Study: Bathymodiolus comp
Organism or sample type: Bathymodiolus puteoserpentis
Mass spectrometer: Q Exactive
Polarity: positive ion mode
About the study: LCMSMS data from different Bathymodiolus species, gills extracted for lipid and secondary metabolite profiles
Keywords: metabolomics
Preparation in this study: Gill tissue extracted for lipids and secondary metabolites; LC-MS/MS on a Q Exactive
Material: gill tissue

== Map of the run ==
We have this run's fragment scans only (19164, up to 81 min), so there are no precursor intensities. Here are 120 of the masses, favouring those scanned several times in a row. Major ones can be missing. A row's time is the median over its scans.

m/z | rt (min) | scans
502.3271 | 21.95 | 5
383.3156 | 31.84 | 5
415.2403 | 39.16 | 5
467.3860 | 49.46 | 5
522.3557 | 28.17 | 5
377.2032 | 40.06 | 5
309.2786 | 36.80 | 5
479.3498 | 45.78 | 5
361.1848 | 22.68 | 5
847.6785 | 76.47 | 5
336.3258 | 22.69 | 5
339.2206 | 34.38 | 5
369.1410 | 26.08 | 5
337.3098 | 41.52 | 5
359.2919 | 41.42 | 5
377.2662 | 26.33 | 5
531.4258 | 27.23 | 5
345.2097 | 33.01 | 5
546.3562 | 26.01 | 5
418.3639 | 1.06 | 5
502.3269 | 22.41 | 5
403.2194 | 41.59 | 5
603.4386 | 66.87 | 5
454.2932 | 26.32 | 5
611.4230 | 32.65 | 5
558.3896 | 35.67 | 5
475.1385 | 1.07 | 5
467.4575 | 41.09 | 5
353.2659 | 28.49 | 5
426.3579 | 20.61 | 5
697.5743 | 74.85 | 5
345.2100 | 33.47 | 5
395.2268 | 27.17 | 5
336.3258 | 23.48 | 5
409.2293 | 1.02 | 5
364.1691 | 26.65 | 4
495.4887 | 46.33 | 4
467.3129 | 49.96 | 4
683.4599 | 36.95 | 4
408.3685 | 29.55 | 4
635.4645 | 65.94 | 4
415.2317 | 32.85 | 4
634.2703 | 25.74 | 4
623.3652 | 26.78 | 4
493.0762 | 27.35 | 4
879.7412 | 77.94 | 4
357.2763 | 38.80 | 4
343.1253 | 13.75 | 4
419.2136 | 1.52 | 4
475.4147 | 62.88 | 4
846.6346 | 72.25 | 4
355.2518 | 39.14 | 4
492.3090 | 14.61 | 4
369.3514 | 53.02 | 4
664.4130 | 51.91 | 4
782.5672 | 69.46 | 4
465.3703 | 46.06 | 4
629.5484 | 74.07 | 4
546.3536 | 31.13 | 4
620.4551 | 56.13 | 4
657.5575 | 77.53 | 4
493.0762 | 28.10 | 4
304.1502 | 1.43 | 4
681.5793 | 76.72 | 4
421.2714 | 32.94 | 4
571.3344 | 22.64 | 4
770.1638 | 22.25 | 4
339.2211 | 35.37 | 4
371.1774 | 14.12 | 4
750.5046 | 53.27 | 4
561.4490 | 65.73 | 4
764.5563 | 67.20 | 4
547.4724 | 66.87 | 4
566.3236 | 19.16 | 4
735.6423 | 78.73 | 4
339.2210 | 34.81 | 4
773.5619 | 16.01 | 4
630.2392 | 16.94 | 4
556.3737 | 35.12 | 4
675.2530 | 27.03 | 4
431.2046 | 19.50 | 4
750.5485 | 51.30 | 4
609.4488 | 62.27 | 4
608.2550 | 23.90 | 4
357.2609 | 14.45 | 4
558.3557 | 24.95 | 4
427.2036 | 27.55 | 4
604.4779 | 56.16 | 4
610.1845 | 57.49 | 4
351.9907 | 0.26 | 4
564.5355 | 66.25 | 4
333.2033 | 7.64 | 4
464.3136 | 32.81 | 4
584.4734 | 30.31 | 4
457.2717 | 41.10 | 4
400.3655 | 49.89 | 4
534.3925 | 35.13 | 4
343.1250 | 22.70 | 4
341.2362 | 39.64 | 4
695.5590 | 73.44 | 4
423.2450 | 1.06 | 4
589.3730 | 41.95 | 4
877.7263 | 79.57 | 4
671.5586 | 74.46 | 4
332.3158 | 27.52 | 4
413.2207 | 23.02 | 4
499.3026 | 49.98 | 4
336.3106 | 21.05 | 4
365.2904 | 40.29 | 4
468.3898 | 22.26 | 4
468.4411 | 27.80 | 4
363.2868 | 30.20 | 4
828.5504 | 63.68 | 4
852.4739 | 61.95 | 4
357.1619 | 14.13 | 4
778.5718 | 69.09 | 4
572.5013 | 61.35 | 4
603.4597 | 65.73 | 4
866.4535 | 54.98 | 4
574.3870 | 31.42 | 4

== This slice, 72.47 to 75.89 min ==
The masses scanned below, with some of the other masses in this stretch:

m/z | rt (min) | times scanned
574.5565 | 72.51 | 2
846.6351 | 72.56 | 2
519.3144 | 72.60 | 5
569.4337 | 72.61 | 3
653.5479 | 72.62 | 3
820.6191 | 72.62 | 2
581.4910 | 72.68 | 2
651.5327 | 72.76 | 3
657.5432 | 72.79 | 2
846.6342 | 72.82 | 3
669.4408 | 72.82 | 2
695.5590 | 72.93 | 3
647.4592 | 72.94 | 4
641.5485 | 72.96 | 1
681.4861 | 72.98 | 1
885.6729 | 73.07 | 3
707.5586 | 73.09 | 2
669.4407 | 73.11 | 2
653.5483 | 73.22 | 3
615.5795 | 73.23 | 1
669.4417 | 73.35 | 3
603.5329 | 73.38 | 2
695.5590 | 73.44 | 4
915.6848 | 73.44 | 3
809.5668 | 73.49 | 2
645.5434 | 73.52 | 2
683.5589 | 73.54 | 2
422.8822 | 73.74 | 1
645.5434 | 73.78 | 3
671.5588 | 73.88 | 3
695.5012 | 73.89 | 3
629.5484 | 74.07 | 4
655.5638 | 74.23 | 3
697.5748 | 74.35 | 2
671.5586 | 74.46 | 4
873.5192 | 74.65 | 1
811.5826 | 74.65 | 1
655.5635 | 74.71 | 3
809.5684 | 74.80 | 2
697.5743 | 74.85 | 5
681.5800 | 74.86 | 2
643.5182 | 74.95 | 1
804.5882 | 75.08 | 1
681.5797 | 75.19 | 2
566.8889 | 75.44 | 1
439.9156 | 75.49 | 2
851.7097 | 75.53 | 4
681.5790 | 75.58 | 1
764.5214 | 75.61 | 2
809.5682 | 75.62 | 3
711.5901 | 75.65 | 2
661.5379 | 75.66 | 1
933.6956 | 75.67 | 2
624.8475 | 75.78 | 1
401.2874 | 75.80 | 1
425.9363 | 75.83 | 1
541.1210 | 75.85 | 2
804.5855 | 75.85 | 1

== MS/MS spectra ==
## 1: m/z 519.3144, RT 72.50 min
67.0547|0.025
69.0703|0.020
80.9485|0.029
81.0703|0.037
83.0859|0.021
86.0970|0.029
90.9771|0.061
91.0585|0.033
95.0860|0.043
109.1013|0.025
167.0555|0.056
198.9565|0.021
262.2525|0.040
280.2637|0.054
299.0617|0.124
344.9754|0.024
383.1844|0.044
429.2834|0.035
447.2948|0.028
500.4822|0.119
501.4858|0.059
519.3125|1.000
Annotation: By mass alone: 109.1013 C8H13+, 95.0860 C7H11+, 86.0970 C5H12N+, 81.0703 C6H9+, 67.0547 C5H7+. Commonly read as 86.0970 (leucine or isoleucine immonium), though other structures fit.

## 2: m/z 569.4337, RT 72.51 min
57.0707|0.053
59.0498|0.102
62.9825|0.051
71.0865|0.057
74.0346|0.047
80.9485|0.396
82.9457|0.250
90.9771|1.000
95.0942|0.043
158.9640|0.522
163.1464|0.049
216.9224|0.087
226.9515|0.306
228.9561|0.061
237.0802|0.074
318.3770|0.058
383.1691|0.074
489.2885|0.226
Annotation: By mass alone: 59.0498 C3H7O+, 57.0707 C4H9+.

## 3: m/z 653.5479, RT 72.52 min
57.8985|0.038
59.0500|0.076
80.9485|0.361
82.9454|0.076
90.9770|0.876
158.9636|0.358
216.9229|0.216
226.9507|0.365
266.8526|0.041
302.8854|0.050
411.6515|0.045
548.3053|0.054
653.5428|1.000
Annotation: Reads as inorganic or metal-containing ion. Estimated probability 0.80.

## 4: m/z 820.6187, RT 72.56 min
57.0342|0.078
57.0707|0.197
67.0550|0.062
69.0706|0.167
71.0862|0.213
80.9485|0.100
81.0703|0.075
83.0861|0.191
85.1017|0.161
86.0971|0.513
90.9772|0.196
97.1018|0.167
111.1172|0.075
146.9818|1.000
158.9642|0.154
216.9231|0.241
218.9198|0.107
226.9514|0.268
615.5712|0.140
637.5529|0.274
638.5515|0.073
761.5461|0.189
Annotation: A weak lead: PC O-38:3, C46H88NO7P, [M+Na]+. Estimated probability 0.55.

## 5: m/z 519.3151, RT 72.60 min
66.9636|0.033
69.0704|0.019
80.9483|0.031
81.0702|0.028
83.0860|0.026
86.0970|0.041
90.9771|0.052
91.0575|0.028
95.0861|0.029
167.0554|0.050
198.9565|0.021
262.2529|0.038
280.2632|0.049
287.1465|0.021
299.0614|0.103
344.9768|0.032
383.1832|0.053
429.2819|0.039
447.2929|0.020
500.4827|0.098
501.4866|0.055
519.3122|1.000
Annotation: By mass alone: 95.0861 C7H11+, 86.0970 C5H12N+, 83.0860 C6H11+, 81.0702 C6H9+, 69.0704 C5H9+. Commonly read as 86.0970 (leucine or isoleucine immonium), though other structures fit.

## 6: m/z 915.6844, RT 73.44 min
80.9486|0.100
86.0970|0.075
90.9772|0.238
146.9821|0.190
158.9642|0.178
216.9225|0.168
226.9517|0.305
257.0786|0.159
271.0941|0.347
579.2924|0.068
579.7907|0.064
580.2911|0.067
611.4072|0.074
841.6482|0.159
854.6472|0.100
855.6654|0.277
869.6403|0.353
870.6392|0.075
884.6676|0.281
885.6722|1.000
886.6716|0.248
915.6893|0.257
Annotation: Neutral losses: C2H4O2 to 855.6654. By mass alone: 86.0970 C5H12N+.

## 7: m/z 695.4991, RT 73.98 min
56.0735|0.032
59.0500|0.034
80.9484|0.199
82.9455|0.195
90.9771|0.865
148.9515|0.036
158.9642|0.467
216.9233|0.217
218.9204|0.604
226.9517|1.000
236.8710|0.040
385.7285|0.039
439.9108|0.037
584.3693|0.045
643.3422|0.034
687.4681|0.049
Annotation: Reads as inorganic or metal-containing ion. Estimated probability 0.80.

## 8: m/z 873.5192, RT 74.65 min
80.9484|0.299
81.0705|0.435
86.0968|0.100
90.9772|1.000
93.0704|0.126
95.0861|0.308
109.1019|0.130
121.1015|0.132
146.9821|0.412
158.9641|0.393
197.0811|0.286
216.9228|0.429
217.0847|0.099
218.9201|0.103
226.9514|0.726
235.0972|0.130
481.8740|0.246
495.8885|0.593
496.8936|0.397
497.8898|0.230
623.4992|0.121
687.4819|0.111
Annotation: Tentative composition C45H77O16+. Much of the strong signal is not assigned to this ion.

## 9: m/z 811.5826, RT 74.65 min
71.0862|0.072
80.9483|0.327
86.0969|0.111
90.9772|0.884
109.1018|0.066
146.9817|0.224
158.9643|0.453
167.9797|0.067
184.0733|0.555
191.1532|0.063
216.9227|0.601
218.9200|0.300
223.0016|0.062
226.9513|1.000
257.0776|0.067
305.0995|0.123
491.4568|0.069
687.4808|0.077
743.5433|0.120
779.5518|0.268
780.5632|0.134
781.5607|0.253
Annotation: By mass alone: 109.1018 C8H13+, 86.0969 C5H12N+, 71.0862 C5H11+.

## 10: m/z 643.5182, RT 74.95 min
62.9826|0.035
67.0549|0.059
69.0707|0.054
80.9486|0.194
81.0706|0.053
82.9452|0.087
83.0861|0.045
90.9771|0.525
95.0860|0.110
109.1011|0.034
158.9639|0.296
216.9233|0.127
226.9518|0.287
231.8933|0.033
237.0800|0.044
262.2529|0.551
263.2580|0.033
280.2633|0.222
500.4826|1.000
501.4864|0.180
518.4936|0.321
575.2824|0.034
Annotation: Fragments: 518.4936 C34H64NO2+, 500.4826 C34H62NO+, 262.2529 C18H32N+. Tentatively CCCCCCCCCC=CCCC=CC(O)C(COP(=O)(O)CCN)NC(=O)CCCCCCCCCCCCCCC or a related isomer (C36H71N2O5P, [M+H]+). Estimated probability 0.51.
Ranked candidates for C36H71N2O5P [M+H]+: 16% CCCCCCCCCC=CCCC=CC(O)C(COP(=O)(O)CCN)NC(=O)CCCCCCCCCCCCCCC; 84% other

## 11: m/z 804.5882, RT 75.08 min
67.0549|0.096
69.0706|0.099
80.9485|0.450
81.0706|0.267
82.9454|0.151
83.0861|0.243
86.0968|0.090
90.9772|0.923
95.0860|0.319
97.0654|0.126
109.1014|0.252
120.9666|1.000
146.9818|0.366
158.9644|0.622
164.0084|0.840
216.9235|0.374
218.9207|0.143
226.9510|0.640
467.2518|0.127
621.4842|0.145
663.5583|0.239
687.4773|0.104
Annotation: Assigned ions: 164.0084 C2H8NNaO4P+, 146.9818 C2H5NaO4P+, 95.0860 C7H11+. Tentative composition C45H84NNaO7P+. Much of the strong signal is not assigned to this ion.

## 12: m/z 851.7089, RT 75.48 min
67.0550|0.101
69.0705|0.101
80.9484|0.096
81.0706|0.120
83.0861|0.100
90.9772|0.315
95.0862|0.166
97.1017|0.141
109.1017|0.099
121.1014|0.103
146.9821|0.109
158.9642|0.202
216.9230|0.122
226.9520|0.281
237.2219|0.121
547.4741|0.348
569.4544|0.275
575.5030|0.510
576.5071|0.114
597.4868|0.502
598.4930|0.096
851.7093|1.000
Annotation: Likely formula C53H96O6 ([M+Na]+, ion C53H96NaO6+). Estimated probability 0.94. Likely class: Glycerolipids.

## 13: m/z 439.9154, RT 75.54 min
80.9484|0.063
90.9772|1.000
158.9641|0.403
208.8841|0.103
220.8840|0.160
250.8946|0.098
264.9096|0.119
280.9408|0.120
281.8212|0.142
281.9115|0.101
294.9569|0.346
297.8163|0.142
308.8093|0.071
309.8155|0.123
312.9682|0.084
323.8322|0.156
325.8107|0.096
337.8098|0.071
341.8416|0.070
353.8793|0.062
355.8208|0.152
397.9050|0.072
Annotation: Reads as inorganic or metal-containing ion. Estimated probability 0.80.

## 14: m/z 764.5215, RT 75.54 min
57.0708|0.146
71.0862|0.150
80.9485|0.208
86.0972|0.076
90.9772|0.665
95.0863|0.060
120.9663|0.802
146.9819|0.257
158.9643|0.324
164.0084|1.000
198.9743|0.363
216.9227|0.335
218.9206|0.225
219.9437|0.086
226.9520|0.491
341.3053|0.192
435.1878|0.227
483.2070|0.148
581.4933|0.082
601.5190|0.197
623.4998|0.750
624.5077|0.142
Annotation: Likely formula C41H76NO8P ([M+Na]+, ion C41H76NNaO8P+).

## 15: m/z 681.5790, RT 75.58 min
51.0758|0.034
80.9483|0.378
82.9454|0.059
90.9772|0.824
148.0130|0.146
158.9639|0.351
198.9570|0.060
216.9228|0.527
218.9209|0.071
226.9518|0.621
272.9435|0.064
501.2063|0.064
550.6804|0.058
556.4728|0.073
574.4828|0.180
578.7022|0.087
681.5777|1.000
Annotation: Reads as inorganic or metal-containing ion. Estimated probability 0.80.

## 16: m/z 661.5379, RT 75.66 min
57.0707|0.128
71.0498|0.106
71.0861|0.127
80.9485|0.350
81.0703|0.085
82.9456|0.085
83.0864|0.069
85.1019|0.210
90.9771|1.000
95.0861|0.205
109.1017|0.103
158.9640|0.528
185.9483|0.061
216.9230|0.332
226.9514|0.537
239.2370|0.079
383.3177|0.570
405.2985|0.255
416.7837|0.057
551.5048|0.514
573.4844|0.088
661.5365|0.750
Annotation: Assigned ions: 405.2985 C23H42NaO4+, 383.3177 C23H43O4+, 95.0861 C7H11+, 85.1019 C6H13+. The ion is C39H74NaO6+.

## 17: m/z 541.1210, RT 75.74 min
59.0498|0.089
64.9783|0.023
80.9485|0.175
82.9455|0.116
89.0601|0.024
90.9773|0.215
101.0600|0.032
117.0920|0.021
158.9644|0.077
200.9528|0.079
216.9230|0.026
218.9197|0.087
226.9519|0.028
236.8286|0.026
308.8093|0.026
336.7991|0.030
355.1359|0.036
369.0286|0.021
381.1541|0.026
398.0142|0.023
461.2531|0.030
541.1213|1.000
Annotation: By mass alone: 101.0600 C5H9O2+, 89.0601 C4H9O2+, 59.0498 C3H7O+.

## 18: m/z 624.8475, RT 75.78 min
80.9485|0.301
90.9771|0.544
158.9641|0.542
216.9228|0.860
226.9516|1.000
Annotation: Reads as inorganic or metal-containing ion. Estimated probability 0.80.

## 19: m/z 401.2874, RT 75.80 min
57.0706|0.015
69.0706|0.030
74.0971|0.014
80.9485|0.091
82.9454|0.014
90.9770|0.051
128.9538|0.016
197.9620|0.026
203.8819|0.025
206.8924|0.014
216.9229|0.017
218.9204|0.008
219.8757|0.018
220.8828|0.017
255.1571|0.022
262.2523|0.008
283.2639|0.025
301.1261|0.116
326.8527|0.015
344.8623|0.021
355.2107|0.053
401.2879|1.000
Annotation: By mass alone: 74.0971 C4H12N+, 69.0706 C5H9+, 57.0706 C4H9+.

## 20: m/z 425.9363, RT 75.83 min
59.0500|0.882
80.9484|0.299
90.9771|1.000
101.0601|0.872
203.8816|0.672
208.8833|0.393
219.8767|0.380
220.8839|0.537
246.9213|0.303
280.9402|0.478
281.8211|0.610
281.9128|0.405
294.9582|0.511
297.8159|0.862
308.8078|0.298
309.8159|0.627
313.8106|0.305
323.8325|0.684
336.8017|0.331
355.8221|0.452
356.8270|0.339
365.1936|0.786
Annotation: Reads as inorganic or metal-containing ion. Estimated probability 0.80.

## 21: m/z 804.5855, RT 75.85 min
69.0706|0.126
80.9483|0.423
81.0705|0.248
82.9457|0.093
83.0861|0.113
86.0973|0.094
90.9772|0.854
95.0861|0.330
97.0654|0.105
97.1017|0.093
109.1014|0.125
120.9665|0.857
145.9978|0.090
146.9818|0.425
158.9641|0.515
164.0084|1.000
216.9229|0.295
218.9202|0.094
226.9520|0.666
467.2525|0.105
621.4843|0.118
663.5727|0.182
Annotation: Assigned product ions: 164.0084 C2H8NNaO4P+, 146.9818 C2H5NaO4P+, 109.1014 C8H13+, 95.0861 C7H11+, 81.0705 C6H9+, 69.0706 C5H9+. Tentative composition C45H84NNaO7P+. Much of the strong signal is not assigned to this ion.

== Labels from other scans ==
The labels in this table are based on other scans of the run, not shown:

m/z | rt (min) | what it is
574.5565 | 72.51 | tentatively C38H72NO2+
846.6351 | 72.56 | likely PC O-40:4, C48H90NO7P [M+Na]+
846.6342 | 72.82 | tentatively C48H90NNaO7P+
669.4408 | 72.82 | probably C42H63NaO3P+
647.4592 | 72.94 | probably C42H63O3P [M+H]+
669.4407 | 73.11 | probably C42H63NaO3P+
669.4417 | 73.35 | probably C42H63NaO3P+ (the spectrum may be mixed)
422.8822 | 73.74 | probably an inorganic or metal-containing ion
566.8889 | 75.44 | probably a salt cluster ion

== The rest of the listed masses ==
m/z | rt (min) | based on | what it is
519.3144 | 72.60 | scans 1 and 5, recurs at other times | unlabelled (perhaps background, or a peak's tail)
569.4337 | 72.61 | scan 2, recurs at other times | unlabelled (perhaps background, or a peak's tail)
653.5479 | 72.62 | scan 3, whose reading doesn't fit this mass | unlabelled
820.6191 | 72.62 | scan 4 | tentatively PC O-38:3, C46H88NO7P [M+Na]+
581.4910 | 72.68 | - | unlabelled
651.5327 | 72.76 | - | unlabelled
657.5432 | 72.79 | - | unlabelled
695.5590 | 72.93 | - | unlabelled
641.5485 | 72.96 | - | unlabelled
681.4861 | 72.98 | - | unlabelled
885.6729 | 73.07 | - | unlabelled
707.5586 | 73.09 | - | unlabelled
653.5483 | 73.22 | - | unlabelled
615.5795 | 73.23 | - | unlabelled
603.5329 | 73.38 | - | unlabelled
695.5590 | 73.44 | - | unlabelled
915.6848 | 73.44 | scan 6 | unlabelled
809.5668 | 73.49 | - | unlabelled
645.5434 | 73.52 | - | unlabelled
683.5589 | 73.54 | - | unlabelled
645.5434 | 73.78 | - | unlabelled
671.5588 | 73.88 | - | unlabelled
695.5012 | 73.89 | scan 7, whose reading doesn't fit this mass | unlabelled
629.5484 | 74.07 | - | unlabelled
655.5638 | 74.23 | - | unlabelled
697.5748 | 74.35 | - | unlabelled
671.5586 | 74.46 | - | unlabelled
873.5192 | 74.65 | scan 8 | tentatively C45H77O16+ (the spectrum may be mixed)
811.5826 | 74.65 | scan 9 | unlabelled
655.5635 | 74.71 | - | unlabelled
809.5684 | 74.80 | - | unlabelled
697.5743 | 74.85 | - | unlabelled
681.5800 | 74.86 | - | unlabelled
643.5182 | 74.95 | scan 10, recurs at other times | tentatively CCCCCCCCCC=CCCC=CC(O)C(COP(=O)(O)CCN)NC(=O)CCCCCCCCCCCCCCC or an isomer, C36H71N2O5P [M+H]+ (perhaps background, or a peak's tail)
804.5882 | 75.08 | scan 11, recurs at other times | tentatively C45H84NNaO7P+ (the spectrum may be mixed) (perhaps background, or a peak's tail)
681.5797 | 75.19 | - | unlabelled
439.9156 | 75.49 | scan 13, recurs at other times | probably an inorganic or metal-containing ion (perhaps background, or a peak's tail)
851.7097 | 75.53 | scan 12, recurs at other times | probably C53H96O6 [M+Na]+ (perhaps background, or a peak's tail)
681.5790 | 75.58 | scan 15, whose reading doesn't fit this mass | unlabelled
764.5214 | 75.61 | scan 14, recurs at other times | probably C41H76NO8P [M+Na]+ (perhaps background, or a peak's tail)
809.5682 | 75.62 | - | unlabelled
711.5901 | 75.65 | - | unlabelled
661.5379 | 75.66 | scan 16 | probably C39H74NaO6+
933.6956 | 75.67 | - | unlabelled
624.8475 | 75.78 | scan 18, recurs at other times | probably an inorganic or metal-containing ion (perhaps background, or a peak's tail)
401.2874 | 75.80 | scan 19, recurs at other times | unlabelled (perhaps background, or a peak's tail)
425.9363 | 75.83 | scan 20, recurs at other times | probably an inorganic or metal-containing ion (perhaps background, or a peak's tail)
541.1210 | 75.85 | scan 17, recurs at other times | unlabelled (perhaps background, or a peak's tail)
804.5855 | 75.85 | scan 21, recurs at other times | tentatively C45H84NNaO7P+ (the spectrum may be mixed) (perhaps background, or a peak's tail)